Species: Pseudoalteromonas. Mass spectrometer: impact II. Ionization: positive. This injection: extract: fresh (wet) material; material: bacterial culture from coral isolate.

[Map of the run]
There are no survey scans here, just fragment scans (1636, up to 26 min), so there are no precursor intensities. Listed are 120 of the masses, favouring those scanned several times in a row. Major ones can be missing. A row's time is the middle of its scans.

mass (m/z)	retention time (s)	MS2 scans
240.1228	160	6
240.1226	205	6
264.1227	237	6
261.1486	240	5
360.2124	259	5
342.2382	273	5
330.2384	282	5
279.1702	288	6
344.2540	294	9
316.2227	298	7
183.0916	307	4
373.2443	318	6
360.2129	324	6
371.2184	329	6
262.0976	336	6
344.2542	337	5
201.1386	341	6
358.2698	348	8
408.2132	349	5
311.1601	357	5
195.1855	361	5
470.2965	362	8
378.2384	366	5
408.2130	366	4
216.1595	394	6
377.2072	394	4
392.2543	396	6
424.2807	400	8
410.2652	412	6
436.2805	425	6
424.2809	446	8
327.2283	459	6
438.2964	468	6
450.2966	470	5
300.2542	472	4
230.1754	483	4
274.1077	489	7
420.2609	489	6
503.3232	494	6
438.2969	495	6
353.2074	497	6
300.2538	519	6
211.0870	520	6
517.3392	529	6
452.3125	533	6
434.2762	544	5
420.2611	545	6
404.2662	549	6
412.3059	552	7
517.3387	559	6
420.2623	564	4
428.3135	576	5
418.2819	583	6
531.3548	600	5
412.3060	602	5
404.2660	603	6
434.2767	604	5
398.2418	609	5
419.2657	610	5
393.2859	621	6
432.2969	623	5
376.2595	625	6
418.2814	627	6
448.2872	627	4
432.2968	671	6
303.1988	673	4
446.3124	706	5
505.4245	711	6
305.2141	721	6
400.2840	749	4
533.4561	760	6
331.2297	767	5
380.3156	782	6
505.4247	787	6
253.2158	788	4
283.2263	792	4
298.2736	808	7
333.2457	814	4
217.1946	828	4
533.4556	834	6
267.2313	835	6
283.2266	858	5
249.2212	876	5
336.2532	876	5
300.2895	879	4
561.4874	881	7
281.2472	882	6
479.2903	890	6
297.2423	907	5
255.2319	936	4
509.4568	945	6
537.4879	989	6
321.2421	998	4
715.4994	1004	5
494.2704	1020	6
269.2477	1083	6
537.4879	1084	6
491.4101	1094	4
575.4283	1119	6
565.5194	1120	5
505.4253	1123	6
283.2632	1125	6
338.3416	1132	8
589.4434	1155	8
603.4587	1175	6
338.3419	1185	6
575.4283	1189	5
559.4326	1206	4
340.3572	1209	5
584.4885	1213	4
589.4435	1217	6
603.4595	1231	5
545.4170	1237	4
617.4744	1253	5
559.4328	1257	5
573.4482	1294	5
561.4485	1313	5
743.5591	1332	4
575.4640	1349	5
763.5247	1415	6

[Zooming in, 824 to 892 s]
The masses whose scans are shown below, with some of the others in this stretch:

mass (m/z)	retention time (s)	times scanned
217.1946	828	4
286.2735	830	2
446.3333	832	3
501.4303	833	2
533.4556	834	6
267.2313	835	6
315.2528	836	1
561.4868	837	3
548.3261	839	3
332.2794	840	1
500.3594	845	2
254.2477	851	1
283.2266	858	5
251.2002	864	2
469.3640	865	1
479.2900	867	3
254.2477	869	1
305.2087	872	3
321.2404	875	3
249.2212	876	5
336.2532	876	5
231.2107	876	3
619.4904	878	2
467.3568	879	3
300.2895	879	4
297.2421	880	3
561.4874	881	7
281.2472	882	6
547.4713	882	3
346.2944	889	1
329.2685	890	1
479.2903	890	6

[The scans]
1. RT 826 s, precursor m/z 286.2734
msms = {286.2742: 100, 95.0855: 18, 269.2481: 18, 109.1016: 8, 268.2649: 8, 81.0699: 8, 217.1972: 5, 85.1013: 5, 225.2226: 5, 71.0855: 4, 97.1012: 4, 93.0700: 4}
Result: Ion formula C17H36NO2+; adduct and structure open. Likely class: Organonitrogen compounds.
Assigned peaks:
71.0855 C5H11+
81.0699 C6H9+
85.1013 C6H13+
93.0700 C7H9+
95.0855 C7H11+
97.1012 C7H13+ (C10H23NO2 lost)
109.1016 C8H13+
269.2481 C17H33O2+ (NH3 lost)
286.2742 precursor

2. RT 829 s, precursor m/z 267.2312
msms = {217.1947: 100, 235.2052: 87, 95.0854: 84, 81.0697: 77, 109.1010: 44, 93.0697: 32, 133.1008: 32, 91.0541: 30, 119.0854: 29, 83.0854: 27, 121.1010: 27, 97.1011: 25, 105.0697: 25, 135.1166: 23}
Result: Ion formula C17H31O2+; adduct and structure open.
Assigned peaks:
81.0697 C6H9+ (C11H22O2 lost)
83.0854 C6H11+ (C11H20O2 lost)
91.0541 C7H7+
93.0697 C7H9+ (C10H22O2 lost)
95.0854 C7H11+ (C10H20O2 lost)
97.1011 C7H13+ (C10H18O2 lost)
105.0697 C8H9+
109.1010 C8H13+ (C9H18O2 lost)
119.0854 C9H11+
121.1010 C9H13+ (C8H18O2 lost)
133.1008 C10H13+
135.1166 C10H15+ (C7H16O2 lost)
217.1947 C16H25+
235.2052 C16H27O+ (CH4O lost)

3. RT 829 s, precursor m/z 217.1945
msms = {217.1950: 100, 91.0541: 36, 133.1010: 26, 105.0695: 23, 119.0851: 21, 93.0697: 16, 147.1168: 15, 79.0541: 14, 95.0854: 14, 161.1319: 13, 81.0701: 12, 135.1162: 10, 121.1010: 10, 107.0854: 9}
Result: Ion formula C16H25+; adduct and structure open. May be an in-source fragment.
Assigned peaks:
79.0541 C6H7+ (C10H18 lost)
81.0701 C6H9+ (C10H16 lost)
91.0541 C7H7+ (C9H18 lost)
93.0697 C7H9+ (C9H16 lost)
95.0854 C7H11+ (C9H14 lost)
105.0695 C8H9+ (C8H16 lost)
107.0854 C8H11+ (C8H14 lost)
119.0851 C9H11+ (C7H14 lost)
121.1010 C9H13+ (C7H12 lost)
133.1010 C10H13+ (C6H12 lost)
135.1162 C10H15+ (C6H10 lost)
147.1168 C11H15+ (C5H10 lost)
161.1319 C12H17+ (C4H8 lost)
217.1950 precursor

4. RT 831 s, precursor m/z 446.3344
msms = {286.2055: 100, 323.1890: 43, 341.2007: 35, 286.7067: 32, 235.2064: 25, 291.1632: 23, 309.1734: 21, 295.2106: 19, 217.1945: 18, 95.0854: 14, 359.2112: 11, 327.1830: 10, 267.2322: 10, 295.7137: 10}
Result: By mass alone: 95.0854 C7H11+. No formula scored well. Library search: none.

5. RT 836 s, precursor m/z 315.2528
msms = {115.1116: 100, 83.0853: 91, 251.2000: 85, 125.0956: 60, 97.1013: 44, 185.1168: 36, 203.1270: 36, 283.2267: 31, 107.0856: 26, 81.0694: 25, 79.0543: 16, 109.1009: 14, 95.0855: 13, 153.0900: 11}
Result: Ion C18H35O4+, likely [M+H]+ of C18H34O4; structure open.
Assigned peaks:
79.0543 C6H7+
81.0694 C6H9+
83.0853 C6H11+
95.0855 C7H11+
97.1013 C7H13+
107.0856 C8H11+
109.1009 C8H13+
115.1116 C7H15O+
125.0956 C8H13O+ (C10H22O3 lost)
153.0900 C9H13O2+
185.1168 C10H17O3+ (C8H18O lost)
203.1270 C10H19O4+ (C8H16 lost)
251.2000 C16H27O2+
283.2267 C17H31O3+ (CH4O lost)
Chance of each structure for C18H34O4 [M+H]+:
0.08 CCCCCC(CC(=O)CCCCCCCC(=O)OC)OC (in silico)
0.07 1-(4-hydroxy-3-methoxycyclohexyl)-5-methoxydecan-3-one, CCCCCC(CC(=O)CCC1CCC(O)C(OC)C1)OC
0.85 none of these

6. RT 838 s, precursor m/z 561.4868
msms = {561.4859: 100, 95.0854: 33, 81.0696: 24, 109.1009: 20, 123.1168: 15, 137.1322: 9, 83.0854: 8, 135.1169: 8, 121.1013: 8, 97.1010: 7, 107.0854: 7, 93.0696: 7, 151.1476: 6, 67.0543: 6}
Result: Ion formula C36H65O4+; adduct and structure open. Likely class: Fatty Acyls.
Assigned peaks:
67.0543 C5H7+
81.0696 C6H9+
83.0854 C6H11+
93.0696 C7H9+
95.0854 C7H11+
97.1010 C7H13+
107.0854 C8H11+
109.1009 C8H13+
121.1013 C9H13+
123.1168 C9H15+
135.1169 C10H15+
137.1322 C10H17+
151.1476 C11H19+
561.4859 precursor

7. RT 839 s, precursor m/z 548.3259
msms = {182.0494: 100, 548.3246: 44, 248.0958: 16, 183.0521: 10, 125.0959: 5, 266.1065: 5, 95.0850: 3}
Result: Ranked ion formulas (unconfirmed): C27H52NO6P2+, score 0.54. If right, neutral C27H51NO6P2, [M+H]+. Under C27H52NO6P2+: assigned product ions: 266.1065 C10H22NO3P2+, 125.0959 C8H13O+. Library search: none.

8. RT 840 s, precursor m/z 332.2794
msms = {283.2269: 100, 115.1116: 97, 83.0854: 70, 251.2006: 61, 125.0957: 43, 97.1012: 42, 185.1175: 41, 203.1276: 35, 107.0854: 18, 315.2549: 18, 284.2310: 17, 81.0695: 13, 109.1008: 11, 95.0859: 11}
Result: Comes out with scan 5, and the two masses fit one molecule, C18H34O4, as [M+H]+ there and [M+NH4]+ here. The ion is then C18H38NO4+.
Assigned peaks:
81.0695 C6H9+
83.0854 C6H11+
95.0859 C7H11+
97.1012 C7H13+
107.0854 C8H11+
109.1008 C8H13+
115.1116 C7H15O+
125.0957 C8H13O+
203.1276 C10H19O4+ (C8H19N lost)
251.2006 C16H27O2+
283.2269 C17H31O3+

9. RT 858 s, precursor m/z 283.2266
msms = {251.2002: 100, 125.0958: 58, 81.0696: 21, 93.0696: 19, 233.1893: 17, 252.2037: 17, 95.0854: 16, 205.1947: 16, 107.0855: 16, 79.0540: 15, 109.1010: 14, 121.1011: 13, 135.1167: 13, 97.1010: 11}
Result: Tentatively the lipid FA 16:2;O methyl ester (C17H30O3, [M+H]+).
Assigned peaks:
79.0540 C6H7+
81.0696 C6H9+
93.0696 C7H9+ (C10H22O3 lost)
95.0854 C7H11+ (C10H20O3 lost)
97.1010 C7H13+ (C10H18O3 lost)
107.0855 C8H11+ (C9H20O3 lost)
109.1010 C8H13+ (C9H18O3 lost)
121.1011 C9H13+ (C8H18O3 lost)
125.0958 C8H13O+ (C9H18O2 lost)
135.1167 C10H15+ (C7H16O3 lost)
205.1947 C15H25+ (C2H6O3 lost)
233.1893 C16H25O+
251.2002 C16H27O2+ (CH4O lost)

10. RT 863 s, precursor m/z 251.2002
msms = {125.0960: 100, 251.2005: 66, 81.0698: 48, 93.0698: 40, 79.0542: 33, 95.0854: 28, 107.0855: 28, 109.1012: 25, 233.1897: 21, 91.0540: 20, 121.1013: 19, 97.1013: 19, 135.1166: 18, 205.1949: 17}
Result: Ion formula C16H27O2+; adduct and structure open.
Assigned peaks:
79.0542 C6H7+ (C10H20O2 lost)
81.0698 C6H9+ (C10H18O2 lost)
91.0540 C7H7+ (C9H20O2 lost)
93.0698 C7H9+ (C9H18O2 lost)
95.0854 C7H11+ (C9H16O2 lost)
97.1013 C7H13+ (C9H14O2 lost)
107.0855 C8H11+ (C8H16O2 lost)
109.1012 C8H13+ (C8H14O2 lost)
121.1013 C9H13+ (C7H14O2 lost)
125.0960 C8H13O+ (C8H14O lost)
135.1166 C10H15+ (C6H12O2 lost)
205.1949 C15H25+ (CH2O2 lost)
233.1897 C16H25O+ (H2O lost)
251.2005 precursor

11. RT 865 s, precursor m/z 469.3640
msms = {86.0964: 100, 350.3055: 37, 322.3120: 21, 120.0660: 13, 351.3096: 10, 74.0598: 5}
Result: Ion C26H49N2O5+, likely [M+H]+ of C26H48N2O5; structure open. Likely class: Carboxylic acids and derivatives.
Assigned peaks:
74.0598 C3H8NO+
86.0964 C5H12N+
120.0660 C4H10NO3+
350.3055 C22H40NO2+ (C4H9NO3 lost)
Chance of each structure for C26H48N2O5 [M+H]+:
0.10 CCCCCCC=CCCCCCCCC(=O)NC(C(=O)NC(C(=O)O)C(C)O)C(C)CC (in silico)
0.03 CCCCCCC=CCCCCCCCC(=O)NC(CC(C)C)C(=O)NC(C(=O)O)C(C)O (in silico)
0.87 none of these

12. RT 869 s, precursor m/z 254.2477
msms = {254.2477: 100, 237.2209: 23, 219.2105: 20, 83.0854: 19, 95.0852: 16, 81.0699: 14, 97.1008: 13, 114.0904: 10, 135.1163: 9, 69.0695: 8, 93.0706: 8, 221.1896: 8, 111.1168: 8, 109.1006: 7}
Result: Tentatively the lipid FA 16:1 amide (C16H31NO, [M+H]+).
Assigned peaks:
69.0695 C5H9+ (C11H23NO lost)
81.0699 C6H9+ (C10H23NO lost)
83.0854 C6H11+ (C10H21NO lost)
93.0706 C7H9+
95.0852 C7H11+ (C9H21NO lost)
97.1008 C7H13+ (C9H19NO lost)
109.1006 C8H13+ (C8H19NO lost)
111.1168 C8H15+ (C8H17NO lost)
114.0904 C6H12NO+ (C10H20 lost)
135.1163 C10H15+
219.2105 C16H27+ (H2O + NH3 lost)
237.2209 C16H29O+ (NH3 lost)
254.2477 precursor

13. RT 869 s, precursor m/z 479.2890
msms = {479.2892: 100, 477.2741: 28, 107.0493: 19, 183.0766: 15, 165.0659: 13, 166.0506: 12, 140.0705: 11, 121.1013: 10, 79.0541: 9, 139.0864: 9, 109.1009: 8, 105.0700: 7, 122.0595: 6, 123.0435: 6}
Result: Ion C29H39N2O4+, likely [M+H]+ of C29H38N2O4; structure open.
Assigned peaks:
79.0541 C6H7+
105.0700 C8H9+
107.0493 C7H7O+
109.1009 C8H13+
121.1013 C9H13+
122.0595 C7H8NO+
123.0435 C7H7O2+
139.0864 C7H11N2O+
140.0705 C7H10NO2+
165.0659 C8H9N2O2+
166.0506 C8H8NO3+
183.0766 C8H11N2O3+
479.2892 precursor
Chance of each structure for C29H38N2O4 [M+H]+:
0.46 Ikarugamycin, CCC1C(C)CC2C1C=CC1C3CC=CC(=O)NCCCC4NC(=O)C(=C(O)C=CC3CC12)C4=O
0.09 pactamide C, CCC1CC2CC3C=CC=CC(=O)NCCCC4NC(=O)C(=C4O)C(=O)C=CC=CCC3C2C1C
0.45 none of these

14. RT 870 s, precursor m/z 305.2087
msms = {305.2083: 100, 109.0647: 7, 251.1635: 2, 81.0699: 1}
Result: Tentatively the lipid FA 16:2;O methyl ester (C17H30O3, [M+Na]+). This ion alone may not settle the call.
Assigned peaks:
81.0699 C6H9+
109.0647 C7H9O+ (C10H21NaO2 lost)
305.2083 precursor

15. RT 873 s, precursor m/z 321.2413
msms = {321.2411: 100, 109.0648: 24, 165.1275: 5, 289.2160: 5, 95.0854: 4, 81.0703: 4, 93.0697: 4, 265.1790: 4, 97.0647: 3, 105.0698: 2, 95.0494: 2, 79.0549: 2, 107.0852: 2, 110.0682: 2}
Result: Ion formula C20H33O3+; adduct and structure open.
Assigned peaks:
79.0549 C6H7+
81.0703 C6H9+
93.0697 C7H9+
95.0494 C6H7O+
95.0854 C7H11+
97.0647 C6H9O+
105.0698 C8H9+
107.0852 C8H11+
109.0648 C7H9O+
165.1275 C11H17O+ (C9H16O2 lost)
265.1790 C16H25O3+ (C4H8 lost)
289.2160 C19H29O2+ (CH4O lost)
321.2411 precursor

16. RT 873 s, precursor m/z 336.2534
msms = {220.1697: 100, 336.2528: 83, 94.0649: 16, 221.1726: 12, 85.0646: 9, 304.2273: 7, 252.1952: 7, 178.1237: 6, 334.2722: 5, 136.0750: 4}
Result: Ion C20H34NO3+, likely [M+H]+ of C20H33NO3; structure open.
Assigned peaks:
85.0646 C5H9O+
94.0649 C6H8N+
220.1697 C14H22NO+ (C6H12O2 lost)
252.1952 C15H26NO2+ (C5H8O lost)
304.2273 C19H30NO2+ (CH4O lost)
336.2528 precursor

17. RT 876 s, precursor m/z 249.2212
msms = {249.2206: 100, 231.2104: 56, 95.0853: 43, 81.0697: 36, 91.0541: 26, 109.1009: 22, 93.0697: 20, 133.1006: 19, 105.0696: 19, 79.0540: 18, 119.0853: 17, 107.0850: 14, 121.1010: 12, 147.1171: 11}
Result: Ion formula C17H29O+; adduct and structure open.
Assigned peaks:
79.0540 C6H7+ (C11H22O lost)
81.0697 C6H9+ (C11H20O lost)
91.0541 C7H7+ (C10H22O lost)
93.0697 C7H9+ (C10H20O lost)
95.0853 C7H11+ (C10H18O lost)
105.0696 C8H9+ (C9H20O lost)
107.0850 C8H11+ (C9H18O lost)
109.1009 C8H13+ (C9H16O lost)
119.0853 C9H11+ (C8H18O lost)
121.1010 C9H13+ (C8H16O lost)
133.1006 C10H13+ (C7H16O lost)
147.1171 C11H15+ (C6H14O lost)
231.2104 C17H27+ (H2O lost)
249.2206 precursor

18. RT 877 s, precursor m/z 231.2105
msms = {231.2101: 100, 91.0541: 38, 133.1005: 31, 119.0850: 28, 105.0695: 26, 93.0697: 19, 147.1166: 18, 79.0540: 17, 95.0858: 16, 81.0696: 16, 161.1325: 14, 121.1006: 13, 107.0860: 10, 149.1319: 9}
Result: Ion formula C17H27+; adduct and structure open.
Assigned peaks:
79.0540 C6H7+ (C11H20 lost)
81.0696 C6H9+ (C11H18 lost)
91.0541 C7H7+ (C10H20 lost)
93.0697 C7H9+ (C10H18 lost)
95.0858 C7H11+ (C10H16 lost)
105.0695 C8H9+ (C9H18 lost)
107.0860 C8H11+ (C9H16 lost)
119.0850 C9H11+ (C8H16 lost)
121.1006 C9H13+ (C8H14 lost)
133.1005 C10H13+ (C7H14 lost)
147.1166 C11H15+ (C6H12 lost)
149.1319 C11H17+ (C6H10 lost)
161.1325 C12H17+ (C5H10 lost)
231.2101 precursor

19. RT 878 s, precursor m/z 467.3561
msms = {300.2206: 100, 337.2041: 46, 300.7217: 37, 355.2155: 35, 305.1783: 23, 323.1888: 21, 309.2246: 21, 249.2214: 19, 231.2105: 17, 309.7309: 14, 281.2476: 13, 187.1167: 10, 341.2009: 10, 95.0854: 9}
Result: By mass alone: 95.0854 C7H11+. No formula scored well. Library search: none.

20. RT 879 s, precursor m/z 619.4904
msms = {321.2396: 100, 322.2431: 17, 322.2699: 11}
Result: Ion formula probably C36H68NaO6+.
Assigned peaks:
321.2396 C18H34NaO3+

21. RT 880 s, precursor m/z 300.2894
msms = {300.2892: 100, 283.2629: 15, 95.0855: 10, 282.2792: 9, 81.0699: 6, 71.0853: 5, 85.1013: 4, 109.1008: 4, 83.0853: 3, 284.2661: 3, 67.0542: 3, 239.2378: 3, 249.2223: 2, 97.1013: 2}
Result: Likely Palmitoylethanolamide, CCCCCCCCCCCCCCCC(=O)NCCO or a close isomer (C18H37NO2, [M+H]+). Likely class: Organonitrogen compounds.
Assigned peaks:
67.0542 C5H7+
71.0853 C5H11+
81.0699 C6H9+
83.0853 C6H11+
85.1013 C6H13+
95.0855 C7H11+
97.1013 C7H13+
109.1008 C8H13+
282.2792 C18H36NO+ (H2O lost)
283.2629 C18H35O2+ (NH3 lost)
300.2892 precursor

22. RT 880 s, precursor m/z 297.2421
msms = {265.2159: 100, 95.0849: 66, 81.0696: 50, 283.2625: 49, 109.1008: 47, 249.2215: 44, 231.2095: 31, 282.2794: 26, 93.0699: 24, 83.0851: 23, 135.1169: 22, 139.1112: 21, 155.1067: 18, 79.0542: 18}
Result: Ion formula C18H33O3+; adduct and structure open.
Assigned peaks:
79.0542 C6H7+
81.0696 C6H9+
83.0851 C6H11+
93.0699 C7H9+
95.0849 C7H11+
109.1008 C8H13+ (C10H20O3 lost)
135.1169 C10H15+ (C8H18O3 lost)
139.1112 C9H15O+ (C9H18O2 lost)
155.1067 C9H15O2+ (C9H18O lost)
231.2095 C17H27+
249.2215 C17H29O+ (CH4O2 lost)
265.2159 C17H29O2+ (CH4O lost)

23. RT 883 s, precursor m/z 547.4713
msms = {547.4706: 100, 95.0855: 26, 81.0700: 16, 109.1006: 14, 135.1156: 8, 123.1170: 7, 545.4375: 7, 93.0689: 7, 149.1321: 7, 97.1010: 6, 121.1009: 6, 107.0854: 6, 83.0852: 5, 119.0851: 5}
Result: Ion formula C35H63O4+; adduct and structure open. Likely class: Glycerolipids.
Assigned peaks:
81.0700 C6H9+
83.0852 C6H11+
93.0689 C7H9+
95.0855 C7H11+
97.1010 C7H13+
107.0854 C8H11+
109.1006 C8H13+
119.0851 C9H11+
121.1009 C9H13+
123.1170 C9H15+
149.1321 C11H17+
547.4706 precursor

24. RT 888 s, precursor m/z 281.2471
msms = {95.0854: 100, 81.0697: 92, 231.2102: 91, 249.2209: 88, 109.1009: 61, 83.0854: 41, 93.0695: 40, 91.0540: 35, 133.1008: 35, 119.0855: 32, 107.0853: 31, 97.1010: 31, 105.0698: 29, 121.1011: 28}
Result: Tentatively the lipid FA 17:2 methyl ester (C18H32O2, [M+H]+).
Assigned peaks:
81.0697 C6H9+
83.0854 C6H11+ (C12H22O2 lost)
91.0540 C7H7+
93.0695 C7H9+ (C11H24O2 lost)
95.0854 C7H11+ (C11H22O2 lost)
97.1010 C7H13+ (C11H20O2 lost)
105.0698 C8H9+
107.0853 C8H11+ (C10H22O2 lost)
109.1009 C8H13+ (C10H20O2 lost)
119.0855 C9H11+
121.1011 C9H13+ (C9H20O2 lost)
133.1008 C10H13+
231.2102 C17H27+
249.2209 C17H29O+ (CH4O lost)

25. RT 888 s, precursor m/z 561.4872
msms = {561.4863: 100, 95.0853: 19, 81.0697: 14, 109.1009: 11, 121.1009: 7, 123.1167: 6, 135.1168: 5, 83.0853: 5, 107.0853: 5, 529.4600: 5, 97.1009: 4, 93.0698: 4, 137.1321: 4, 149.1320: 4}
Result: Appears at about the same time as scan 24, and together they fit one molecule, C18H32O2, as [M+H]+ there and [2M+H]+ here. So this ion is probably C36H65O4+.
Assigned peaks:
81.0697 C6H9+
83.0853 C6H11+
93.0698 C7H9+
95.0853 C7H11+
97.1009 C7H13+
107.0853 C8H11+
109.1009 C8H13+
121.1009 C9H13+
123.1167 C9H15+
135.1168 C10H15+
137.1321 C10H17+
149.1320 C11H17+
529.4600 C35H61O3+ (CH4O lost)
561.4863 precursor

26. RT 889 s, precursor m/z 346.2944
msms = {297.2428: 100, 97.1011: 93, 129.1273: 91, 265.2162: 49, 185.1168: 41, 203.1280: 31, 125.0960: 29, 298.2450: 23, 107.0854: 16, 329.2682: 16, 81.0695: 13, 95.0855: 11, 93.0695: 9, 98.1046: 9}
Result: Ion formula probably C19H40NO4+.
Assigned peaks:
81.0695 C6H9+
93.0695 C7H9+
95.0855 C7H11+
97.1011 C7H13+
107.0854 C8H11+
125.0960 C8H13O+
129.1273 C8H17O+
185.1168 C10H17O3+
203.1280 C10H19O4+ (C9H21N lost)
265.2162 C17H29O2+
297.2428 C18H33O3+
329.2682 C19H37O4+ (NH3 lost)

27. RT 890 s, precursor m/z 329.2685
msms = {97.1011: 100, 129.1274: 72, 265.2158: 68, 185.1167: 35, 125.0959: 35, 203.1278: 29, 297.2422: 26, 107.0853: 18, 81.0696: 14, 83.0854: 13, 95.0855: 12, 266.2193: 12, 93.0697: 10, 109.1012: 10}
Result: Ion formula C19H37O4+; adduct and structure open. Likely class: Fatty Acyls.
Assigned peaks:
81.0696 C6H9+
83.0854 C6H11+
93.0697 C7H9+
95.0855 C7H11+
97.1011 C7H13+
107.0853 C8H11+
109.1012 C8H13+
125.0959 C8H13O+
129.1274 C8H17O+
185.1167 C10H17O3+ (C9H20O lost)
203.1278 C10H19O4+ (C9H18 lost)
265.2158 C17H29O2+
297.2422 C18H33O3+ (CH4O lost)

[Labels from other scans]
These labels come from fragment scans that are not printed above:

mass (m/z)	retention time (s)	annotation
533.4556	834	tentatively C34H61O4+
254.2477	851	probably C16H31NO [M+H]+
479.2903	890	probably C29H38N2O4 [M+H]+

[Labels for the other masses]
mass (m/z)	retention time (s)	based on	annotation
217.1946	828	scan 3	C16H25+
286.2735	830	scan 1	C17H36NO2+
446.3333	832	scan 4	unknown
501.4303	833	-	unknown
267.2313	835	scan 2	C17H31O2+
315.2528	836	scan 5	probably C18H34O4 [M+H]+
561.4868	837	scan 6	C36H65O4+
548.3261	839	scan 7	unknown
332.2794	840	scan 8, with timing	probably [M+NH4]+ of the molecule that gives 315.2528 (C18H34O4)
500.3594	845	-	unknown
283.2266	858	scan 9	tentatively FA 16:2;O methyl ester, C17H30O3 [M+H]+
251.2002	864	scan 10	C16H27O2+
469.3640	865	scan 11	probably C26H48N2O5 [M+H]+
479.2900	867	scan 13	probably C29H38N2O4 [M+H]+
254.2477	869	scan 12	tentatively FA 16:1 amide, C16H31NO [M+H]+, usually a lab contaminant
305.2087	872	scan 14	tentatively FA 16:2;O methyl ester, C17H30O3 [M+Na]+
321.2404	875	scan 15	C20H33O3+
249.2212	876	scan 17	C17H29O+
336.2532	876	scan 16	probably C20H33NO3 [M+H]+
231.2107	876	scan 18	C17H27+
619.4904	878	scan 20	tentatively C36H68NaO6+
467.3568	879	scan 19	unknown
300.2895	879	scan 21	likely Palmitoylethanolamide or an isomer, C18H37NO2 [M+H]+
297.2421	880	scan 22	C18H33O3+
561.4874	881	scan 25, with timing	probably [2M+H]+ of the molecule that gives 281.2472 (tentatively FA 17:2 methyl ester)
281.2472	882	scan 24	tentatively FA 17:2 methyl ester, C18H32O2 [M+H]+
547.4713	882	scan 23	C35H63O4+
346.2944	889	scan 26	tentatively C19H40NO4+
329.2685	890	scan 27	C19H37O4+

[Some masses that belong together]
- At 836 s, 2 masses probably come from one molecule, C18H34O4: 315.2528 [M+H]+ and 332.2794 [M+NH4]+.
- At 882 s, 2 masses probably come from one molecule, tentatively FA 17:2 methyl ester (C18H32O2): 281.2472 [M+H]+ and 561.4874 [2M+H]+.